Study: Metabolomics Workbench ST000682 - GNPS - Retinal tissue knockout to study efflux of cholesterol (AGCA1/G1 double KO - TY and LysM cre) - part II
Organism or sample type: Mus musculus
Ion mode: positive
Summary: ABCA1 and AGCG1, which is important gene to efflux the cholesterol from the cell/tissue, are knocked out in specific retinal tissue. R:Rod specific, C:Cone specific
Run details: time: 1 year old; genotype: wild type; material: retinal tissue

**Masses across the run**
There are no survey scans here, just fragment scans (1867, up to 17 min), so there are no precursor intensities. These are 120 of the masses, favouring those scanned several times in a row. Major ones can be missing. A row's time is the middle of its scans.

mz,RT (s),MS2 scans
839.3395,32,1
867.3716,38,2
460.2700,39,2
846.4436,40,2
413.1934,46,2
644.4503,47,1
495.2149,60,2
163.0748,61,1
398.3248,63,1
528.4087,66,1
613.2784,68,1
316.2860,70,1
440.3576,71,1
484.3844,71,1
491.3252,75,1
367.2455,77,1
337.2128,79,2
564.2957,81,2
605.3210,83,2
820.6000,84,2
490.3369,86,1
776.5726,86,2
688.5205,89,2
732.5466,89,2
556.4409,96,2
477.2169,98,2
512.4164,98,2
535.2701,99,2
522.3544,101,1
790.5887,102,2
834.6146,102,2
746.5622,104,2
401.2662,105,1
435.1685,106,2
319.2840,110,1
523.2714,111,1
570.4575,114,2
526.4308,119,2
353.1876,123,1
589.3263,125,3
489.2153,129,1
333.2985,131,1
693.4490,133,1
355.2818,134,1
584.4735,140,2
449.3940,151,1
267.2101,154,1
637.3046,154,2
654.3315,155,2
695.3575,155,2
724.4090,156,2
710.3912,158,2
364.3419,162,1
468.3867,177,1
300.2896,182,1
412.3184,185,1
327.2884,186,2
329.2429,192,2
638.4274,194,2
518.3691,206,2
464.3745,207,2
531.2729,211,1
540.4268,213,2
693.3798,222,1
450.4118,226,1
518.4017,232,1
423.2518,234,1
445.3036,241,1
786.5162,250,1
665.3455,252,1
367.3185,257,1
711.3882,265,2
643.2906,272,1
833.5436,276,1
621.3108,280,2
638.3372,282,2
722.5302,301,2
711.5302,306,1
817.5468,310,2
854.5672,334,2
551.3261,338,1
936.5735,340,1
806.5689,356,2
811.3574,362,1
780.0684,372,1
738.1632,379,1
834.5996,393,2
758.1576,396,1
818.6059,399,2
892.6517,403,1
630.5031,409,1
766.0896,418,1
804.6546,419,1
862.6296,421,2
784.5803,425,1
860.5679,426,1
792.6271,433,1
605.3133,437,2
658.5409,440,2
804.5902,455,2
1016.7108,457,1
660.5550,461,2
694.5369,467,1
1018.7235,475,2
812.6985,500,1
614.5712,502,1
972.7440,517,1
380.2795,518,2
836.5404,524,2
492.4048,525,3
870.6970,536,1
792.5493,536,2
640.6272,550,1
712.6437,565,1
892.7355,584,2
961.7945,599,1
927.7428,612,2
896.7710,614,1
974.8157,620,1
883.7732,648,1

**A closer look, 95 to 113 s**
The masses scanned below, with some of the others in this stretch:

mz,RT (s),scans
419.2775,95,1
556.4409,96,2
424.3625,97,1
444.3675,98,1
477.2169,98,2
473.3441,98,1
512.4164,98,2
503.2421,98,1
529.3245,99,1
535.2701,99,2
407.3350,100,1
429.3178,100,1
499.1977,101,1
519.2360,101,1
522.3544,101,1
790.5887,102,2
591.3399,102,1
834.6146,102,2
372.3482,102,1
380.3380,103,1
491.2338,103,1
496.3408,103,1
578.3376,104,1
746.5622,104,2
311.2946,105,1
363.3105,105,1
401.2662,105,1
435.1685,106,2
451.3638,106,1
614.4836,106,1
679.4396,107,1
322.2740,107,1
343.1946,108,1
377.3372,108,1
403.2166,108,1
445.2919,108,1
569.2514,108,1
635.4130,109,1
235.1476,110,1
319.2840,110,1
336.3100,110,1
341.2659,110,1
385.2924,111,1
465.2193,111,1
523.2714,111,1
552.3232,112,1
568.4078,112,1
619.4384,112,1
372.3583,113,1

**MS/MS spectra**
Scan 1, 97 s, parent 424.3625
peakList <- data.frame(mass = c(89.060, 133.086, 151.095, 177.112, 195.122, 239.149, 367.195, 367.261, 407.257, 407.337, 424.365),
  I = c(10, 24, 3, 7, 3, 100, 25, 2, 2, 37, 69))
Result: Likely Laureth-5, CCCCCCCCCCCCOCCOCCOCCOCCOCCO or a close isomer (C22H46O6, [M+NH4]+). Likely class: Organooxygen compounds.
Peaks: 239.149 = C10H23O6+ (loss of C12H27N); 407.337 = C22H47O6+ (loss of NH3); 424.365 = C22H50NO6+ (precursor)

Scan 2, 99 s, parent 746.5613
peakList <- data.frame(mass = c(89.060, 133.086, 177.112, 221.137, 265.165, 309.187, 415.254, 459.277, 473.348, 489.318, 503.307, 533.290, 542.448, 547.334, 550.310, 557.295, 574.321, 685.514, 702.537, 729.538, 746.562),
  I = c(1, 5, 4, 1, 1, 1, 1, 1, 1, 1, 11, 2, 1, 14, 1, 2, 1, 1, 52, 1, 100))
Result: Ion formula probably C37H80NO13+. This scan alone may not settle the call.

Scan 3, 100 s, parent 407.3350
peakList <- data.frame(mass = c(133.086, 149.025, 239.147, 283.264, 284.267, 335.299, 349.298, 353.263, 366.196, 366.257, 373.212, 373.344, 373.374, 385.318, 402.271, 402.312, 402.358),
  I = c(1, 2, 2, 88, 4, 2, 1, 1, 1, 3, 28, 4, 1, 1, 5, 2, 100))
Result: Appears at about the same time as scan 1, and the two masses fit one molecule, C22H46O6, as [M+NH4]+ there and [M+H]+ here. So this ion is probably C22H47O6+.

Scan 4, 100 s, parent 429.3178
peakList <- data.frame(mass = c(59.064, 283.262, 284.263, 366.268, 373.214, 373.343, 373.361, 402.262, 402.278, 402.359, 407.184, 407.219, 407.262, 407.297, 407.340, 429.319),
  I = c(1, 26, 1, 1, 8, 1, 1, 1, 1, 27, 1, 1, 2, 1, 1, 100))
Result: Appears at about the same time as scan 1, and together they fit one molecule, C22H46O6, as [M+NH4]+ there and [M+Na]+ here. So this ion is probably C22H46NaO6+.

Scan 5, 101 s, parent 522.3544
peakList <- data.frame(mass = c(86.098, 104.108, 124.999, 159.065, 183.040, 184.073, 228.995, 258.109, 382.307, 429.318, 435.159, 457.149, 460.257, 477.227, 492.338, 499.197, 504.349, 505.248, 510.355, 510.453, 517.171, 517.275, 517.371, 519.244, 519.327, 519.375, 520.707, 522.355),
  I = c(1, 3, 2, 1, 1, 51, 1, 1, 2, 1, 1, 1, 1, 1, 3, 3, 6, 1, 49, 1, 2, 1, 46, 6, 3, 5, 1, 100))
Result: Fragments are those of a lysophosphatidylcholine. Mass fits LPC 18:1, C26H52NO7P, as [M+H]+.
Peaks: 104.108 = C5H14NO+; 184.073 = C5H15NO4P+; 522.355 = C26H53NO7P+ (precursor)

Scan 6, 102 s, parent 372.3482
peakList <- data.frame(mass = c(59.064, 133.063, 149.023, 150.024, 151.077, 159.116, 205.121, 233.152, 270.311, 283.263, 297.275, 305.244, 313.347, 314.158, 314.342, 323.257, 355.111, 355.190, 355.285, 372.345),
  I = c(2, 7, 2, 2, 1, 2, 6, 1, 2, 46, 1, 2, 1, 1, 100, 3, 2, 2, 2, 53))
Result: Ion formula probably C22H46NO3+. This scan alone may not settle the call.
Candidates for C22H46NO3 [M]+, with the chance of each: 2-hexadecanoyloxyethyl-(2-hydroxyethyl)-dimethylazanium, CCCCCCCCCCCCCCCC(=O)OCC[N+](C)(C)CCO: 0.23; something else: 0.77
Peaks: 283.263 = C18H35O2+ (loss of C4H11NO); 314.342 = C20H44NO+ (loss of C2H2O2); 372.345 = C22H46NO3+ (precursor)

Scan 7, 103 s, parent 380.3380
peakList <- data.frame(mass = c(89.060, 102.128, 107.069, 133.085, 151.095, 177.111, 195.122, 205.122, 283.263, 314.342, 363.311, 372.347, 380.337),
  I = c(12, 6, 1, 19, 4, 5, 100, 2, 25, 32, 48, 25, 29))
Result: Likely 3,6,9,12-Tetraoxatetracosan-1-ol, CCCCCCCCCCCCOCCOCCOCCOCCO or a close isomer (C20H42O5, [M+NH4]+). Likely class: Organooxygen compounds.
Peaks: 195.122 = C8H19O5+ (loss of C12H27N); 283.263 = C18H35O2+; 363.311 = C20H43O5+ (loss of NH3); 380.337 = C20H46NO5+ (precursor)

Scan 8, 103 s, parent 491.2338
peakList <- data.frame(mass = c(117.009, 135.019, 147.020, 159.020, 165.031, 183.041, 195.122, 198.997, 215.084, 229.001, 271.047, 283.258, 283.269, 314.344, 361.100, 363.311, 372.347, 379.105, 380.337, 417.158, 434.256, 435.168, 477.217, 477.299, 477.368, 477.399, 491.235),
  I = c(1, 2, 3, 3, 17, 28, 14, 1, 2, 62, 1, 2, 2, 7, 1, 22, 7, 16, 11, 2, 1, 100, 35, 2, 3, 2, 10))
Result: Ion formula probably C23H41O7P2+.

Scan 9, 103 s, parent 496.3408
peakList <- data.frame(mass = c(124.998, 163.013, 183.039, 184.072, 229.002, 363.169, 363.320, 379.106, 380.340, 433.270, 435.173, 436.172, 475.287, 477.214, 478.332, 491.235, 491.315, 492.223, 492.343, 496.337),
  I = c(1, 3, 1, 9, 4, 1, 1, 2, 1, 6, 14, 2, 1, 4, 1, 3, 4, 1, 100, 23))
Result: Ion formula C24H51NO7P+; adduct and structure open. Some main peaks are unassigned, so the spectrum may be mixed.

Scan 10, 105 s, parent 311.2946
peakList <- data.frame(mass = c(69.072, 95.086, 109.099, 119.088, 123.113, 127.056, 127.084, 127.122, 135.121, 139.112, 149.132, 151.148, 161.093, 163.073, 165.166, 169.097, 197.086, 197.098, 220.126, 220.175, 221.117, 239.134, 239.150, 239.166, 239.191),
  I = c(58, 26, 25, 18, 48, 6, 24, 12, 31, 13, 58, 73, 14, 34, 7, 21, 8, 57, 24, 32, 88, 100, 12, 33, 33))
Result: Low-mass fragments fit 151.148 C11H19+, 139.112 C9H15O+, 95.086 C7H11+. No formula scored well. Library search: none.

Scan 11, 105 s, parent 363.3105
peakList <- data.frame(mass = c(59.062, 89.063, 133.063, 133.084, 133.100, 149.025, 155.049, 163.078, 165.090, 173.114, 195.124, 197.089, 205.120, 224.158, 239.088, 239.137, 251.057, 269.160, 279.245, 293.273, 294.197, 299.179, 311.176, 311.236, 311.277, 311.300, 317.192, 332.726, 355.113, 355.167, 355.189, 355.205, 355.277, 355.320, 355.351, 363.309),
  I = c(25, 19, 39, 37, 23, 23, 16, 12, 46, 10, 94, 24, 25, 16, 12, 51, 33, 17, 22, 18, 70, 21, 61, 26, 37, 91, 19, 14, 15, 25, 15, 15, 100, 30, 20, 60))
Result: Comes out with scan 7, and together they fit one molecule, C20H42O5, as [M+NH4]+ there and [M+H]+ here. That would make the ion C20H43O5+.

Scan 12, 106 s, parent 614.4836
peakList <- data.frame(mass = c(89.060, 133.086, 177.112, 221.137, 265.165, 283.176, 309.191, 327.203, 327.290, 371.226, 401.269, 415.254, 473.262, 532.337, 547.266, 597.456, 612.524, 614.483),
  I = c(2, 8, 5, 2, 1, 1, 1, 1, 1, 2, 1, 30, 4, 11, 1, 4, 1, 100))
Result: C31H68NO10+; most likely C31H64O10 as [M+NH4]+. No structure assigned.
Candidates for C31H64O10 [M+NH4]+, with the chance of each: CCCCCCCCCCCCCOCCOCCOCCOCCOCCOCCOCCOCCOCCO: 0.17; CC(C)CCCCCCCCCCOCCOCCOCCOCCOCCOCCOCCOCCOCCO: 0.07; CCCCCCCCCCCC(C)OCCOCCOCCOCCOCCOCCOCCOCCOCCO (in silico): 0.06; something else: 0.70
Peaks: 89.060 = C4H9O2+; 133.086 = C6H13O3+; 177.112 = C8H17O4+; 327.290 = C20H39O3+; 371.226 = C16H35O9+; 415.254 = C18H39O10+ (loss of C13H29N); 597.456 = C31H65O10+ (loss of NH3); 614.483 = C31H68NO10+ (precursor)

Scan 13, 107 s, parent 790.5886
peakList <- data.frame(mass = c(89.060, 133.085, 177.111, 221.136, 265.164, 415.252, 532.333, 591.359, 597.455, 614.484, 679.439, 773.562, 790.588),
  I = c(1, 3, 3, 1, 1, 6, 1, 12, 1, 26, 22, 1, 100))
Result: Ion formula probably C39H84NO14+. The call may need more than this one scan.

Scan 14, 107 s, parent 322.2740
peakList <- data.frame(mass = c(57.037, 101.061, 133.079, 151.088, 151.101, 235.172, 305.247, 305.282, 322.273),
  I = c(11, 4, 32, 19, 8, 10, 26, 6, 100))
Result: Ion formula C20H36NO2+; adduct and structure open.

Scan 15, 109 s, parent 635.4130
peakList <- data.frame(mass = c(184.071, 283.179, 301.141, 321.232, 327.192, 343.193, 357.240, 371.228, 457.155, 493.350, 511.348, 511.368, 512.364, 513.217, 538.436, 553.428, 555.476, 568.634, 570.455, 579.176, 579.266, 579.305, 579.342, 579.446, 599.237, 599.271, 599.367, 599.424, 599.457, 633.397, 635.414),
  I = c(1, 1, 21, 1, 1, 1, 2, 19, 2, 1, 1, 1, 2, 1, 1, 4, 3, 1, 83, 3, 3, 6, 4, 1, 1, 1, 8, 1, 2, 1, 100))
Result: Elutes with scan 12, and together they fit one molecule, C31H64O10, as [M+NH4]+ there and [M+K]+ here. The ion is then C31H64KO10+.

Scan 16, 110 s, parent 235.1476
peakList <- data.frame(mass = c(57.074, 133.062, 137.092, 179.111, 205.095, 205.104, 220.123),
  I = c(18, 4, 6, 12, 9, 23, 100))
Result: Ion formula probably C18H19+. Possibly formed in the source.

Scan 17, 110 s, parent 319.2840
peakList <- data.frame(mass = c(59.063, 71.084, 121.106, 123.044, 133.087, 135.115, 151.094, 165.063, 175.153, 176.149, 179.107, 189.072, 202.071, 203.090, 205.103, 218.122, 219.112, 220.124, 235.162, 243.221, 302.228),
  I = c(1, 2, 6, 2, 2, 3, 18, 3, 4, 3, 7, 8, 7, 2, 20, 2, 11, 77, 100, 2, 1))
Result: Ion formula C18H39O4+; adduct and structure open. Another ion of the same compound would help confirm this. Some main peaks are unassigned, so the spectrum may be mixed.

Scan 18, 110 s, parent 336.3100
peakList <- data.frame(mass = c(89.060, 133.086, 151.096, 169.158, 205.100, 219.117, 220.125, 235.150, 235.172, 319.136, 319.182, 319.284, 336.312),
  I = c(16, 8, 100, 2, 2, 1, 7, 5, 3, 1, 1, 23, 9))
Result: Likely Triethylene Glycol Monododecyl Ether, CCCCCCCCCCCCOCCOCCOCCO or a close isomer (C18H38O4, [M+NH4]+). Likely class: Organooxygen compounds.
Peaks: 151.096 = C6H15O4+ (loss of C12H27N); 319.284 = C18H39O4+ (loss of NH3); 336.312 = C18H42NO4+ (precursor)

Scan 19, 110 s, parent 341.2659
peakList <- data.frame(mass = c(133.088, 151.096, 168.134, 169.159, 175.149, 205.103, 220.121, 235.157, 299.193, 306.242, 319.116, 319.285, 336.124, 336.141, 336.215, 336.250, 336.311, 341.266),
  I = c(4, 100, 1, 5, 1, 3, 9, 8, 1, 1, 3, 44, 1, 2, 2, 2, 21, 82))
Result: Appears at about the same time as scan 18, and together they fit one molecule, C18H38O4, as [M+NH4]+ there and [M+Na]+ here. Likely Triethylene Glycol Monododecyl Ether, CCCCCCCCCCCCOCCOCCOCCO or a close isomer (C18H38O4, [M+Na]+). Likely class: Organooxygen compounds. Another ion of the same compound would help confirm this.
Peaks: 151.096 = C6H15O4+ (loss of C12H23Na); 169.159 = C11H21O+; 341.266 = C18H38NaO4+ (precursor)

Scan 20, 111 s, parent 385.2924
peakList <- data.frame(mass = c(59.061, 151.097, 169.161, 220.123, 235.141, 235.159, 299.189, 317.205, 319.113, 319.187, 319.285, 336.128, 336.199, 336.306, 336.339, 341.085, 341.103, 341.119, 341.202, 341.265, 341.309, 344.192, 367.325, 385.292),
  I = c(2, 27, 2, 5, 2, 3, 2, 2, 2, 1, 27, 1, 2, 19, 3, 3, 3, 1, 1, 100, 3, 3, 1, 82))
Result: Tentatively 3,6,9,12-Tetraoxatetracosan-1-ol, CCCCCCCCCCCCOCCOCCOCCOCCO or a related isomer (C20H42O5, [M+Na]+). This scan alone may not settle the call.
Peaks: 151.097 = C6H15O4+; 319.285 = C18H39O4+ (loss of C2H3NaO); 341.265 = C18H38NaO4+ (loss of C2H4O); 385.292 = C20H42NaO5+ (precursor)

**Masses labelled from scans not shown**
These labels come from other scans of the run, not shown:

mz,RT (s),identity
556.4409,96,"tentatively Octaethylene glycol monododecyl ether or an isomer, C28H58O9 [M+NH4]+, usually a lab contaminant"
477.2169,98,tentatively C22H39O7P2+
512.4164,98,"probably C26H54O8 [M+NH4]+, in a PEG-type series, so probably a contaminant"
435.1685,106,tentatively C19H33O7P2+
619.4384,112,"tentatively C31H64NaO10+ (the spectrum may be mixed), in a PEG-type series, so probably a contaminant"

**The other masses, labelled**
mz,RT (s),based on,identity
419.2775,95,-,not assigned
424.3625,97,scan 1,"likely Laureth-5 or an isomer, C22H46O6 [M+NH4]+, usually a lab contaminant"
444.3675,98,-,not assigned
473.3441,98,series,"probably a PEG-type polymer or detergent, in a series 44.026 Da apart in neutral mass"
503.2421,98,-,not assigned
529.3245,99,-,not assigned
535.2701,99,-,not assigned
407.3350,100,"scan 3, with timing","probably [M+H]+ of the molecule that gives 424.3625 (likely Laureth-5 or an isomer), usually a lab contaminant"
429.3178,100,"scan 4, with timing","probably [M+Na]+ of the molecule that gives 424.3625 (likely Laureth-5 or an isomer), usually a lab contaminant"
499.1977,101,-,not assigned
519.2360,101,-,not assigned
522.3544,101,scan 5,"LPC 18:1, C26H52NO7P [M+H]+"
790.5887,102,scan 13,tentatively C39H84NO14+
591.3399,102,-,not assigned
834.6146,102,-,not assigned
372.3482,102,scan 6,tentatively C22H46NO3+
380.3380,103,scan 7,"likely 3,6,9,12-Tetraoxatetracosan-1-ol or an isomer, C20H42O5 [M+NH4]+, usually a lab contaminant"
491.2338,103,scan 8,tentatively C23H41O7P2+
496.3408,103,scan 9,probably C24H51NO7P+ (the spectrum may be mixed)
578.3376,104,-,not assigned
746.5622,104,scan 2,tentatively C37H80NO13+
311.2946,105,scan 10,not assigned
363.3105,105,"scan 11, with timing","probably [M+H]+ of the molecule that gives 380.3380 (likely 3,6,9,12-Tetraoxatetracosan-1-ol or an isomer), usually a lab contaminant"
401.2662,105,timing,"probably [M+K]+ of the molecule that gives 380.3380 (likely 3,6,9,12-Tetraoxatetracosan-1-ol or an isomer), usually a lab contaminant"
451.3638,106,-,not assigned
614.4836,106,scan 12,"probably C31H64O10 [M+NH4]+, in a PEG-type series, so probably a contaminant"
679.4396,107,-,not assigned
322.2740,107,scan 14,probably C20H36NO2+
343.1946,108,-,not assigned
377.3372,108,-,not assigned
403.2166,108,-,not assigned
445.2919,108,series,"probably a PEG-type polymer or detergent, in a series 44.026 Da apart in neutral mass"
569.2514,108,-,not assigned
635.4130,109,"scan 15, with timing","probably [M+K]+ of the molecule that gives 614.4836 (C31H64O10), in a PEG-type series, so probably a contaminant"
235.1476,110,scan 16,tentatively C18H19+
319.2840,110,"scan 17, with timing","probably [M+H]+ of the molecule that gives 336.3100 (likely Triethylene Glycol Monododecyl Ether or an isomer), usually a lab contaminant"
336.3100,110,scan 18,"likely Triethylene Glycol Monododecyl Ether or an isomer, C18H38O4 [M+NH4]+, usually a lab contaminant"
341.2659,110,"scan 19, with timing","probably [M+Na]+ of the molecule that gives 336.3100 (likely Triethylene Glycol Monododecyl Ether or an isomer), usually a lab contaminant"
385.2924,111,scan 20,"tentatively 3,6,9,12-Tetraoxatetracosan-1-ol or an isomer, C20H42O5 [M+Na]+, usually a lab contaminant"
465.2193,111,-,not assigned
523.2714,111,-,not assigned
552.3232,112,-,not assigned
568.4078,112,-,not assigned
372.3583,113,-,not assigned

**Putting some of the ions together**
- At 97 s, 3 masses probably come from one molecule, likely Laureth-5 or an isomer (C22H46O6), usually a lab contaminant: 424.3625 [M+NH4]+, 407.3350 [M+H]+ and 429.3178 [M+Na]+.
- At 103 s, 3 masses probably come from one molecule, likely 3,6,9,12-Tetraoxatetracosan-1-ol or an isomer (C20H42O5), usually a lab contaminant: 380.3380 [M+NH4]+, 363.3105 [M+H]+ and 401.2662 [M+K]+.
- At 106 s, 2 masses probably come from one molecule, C31H64O10, in a PEG-type series, so probably a contaminant: 614.4836 [M+NH4]+ and 635.4130 [M+K]+.
- At 110 s, 3 masses probably come from one molecule, likely Triethylene Glycol Monododecyl Ether or an isomer (C18H38O4), usually a lab contaminant: 336.3100 [M+NH4]+, 319.2840 [M+H]+ and 341.2659 [M+Na]+.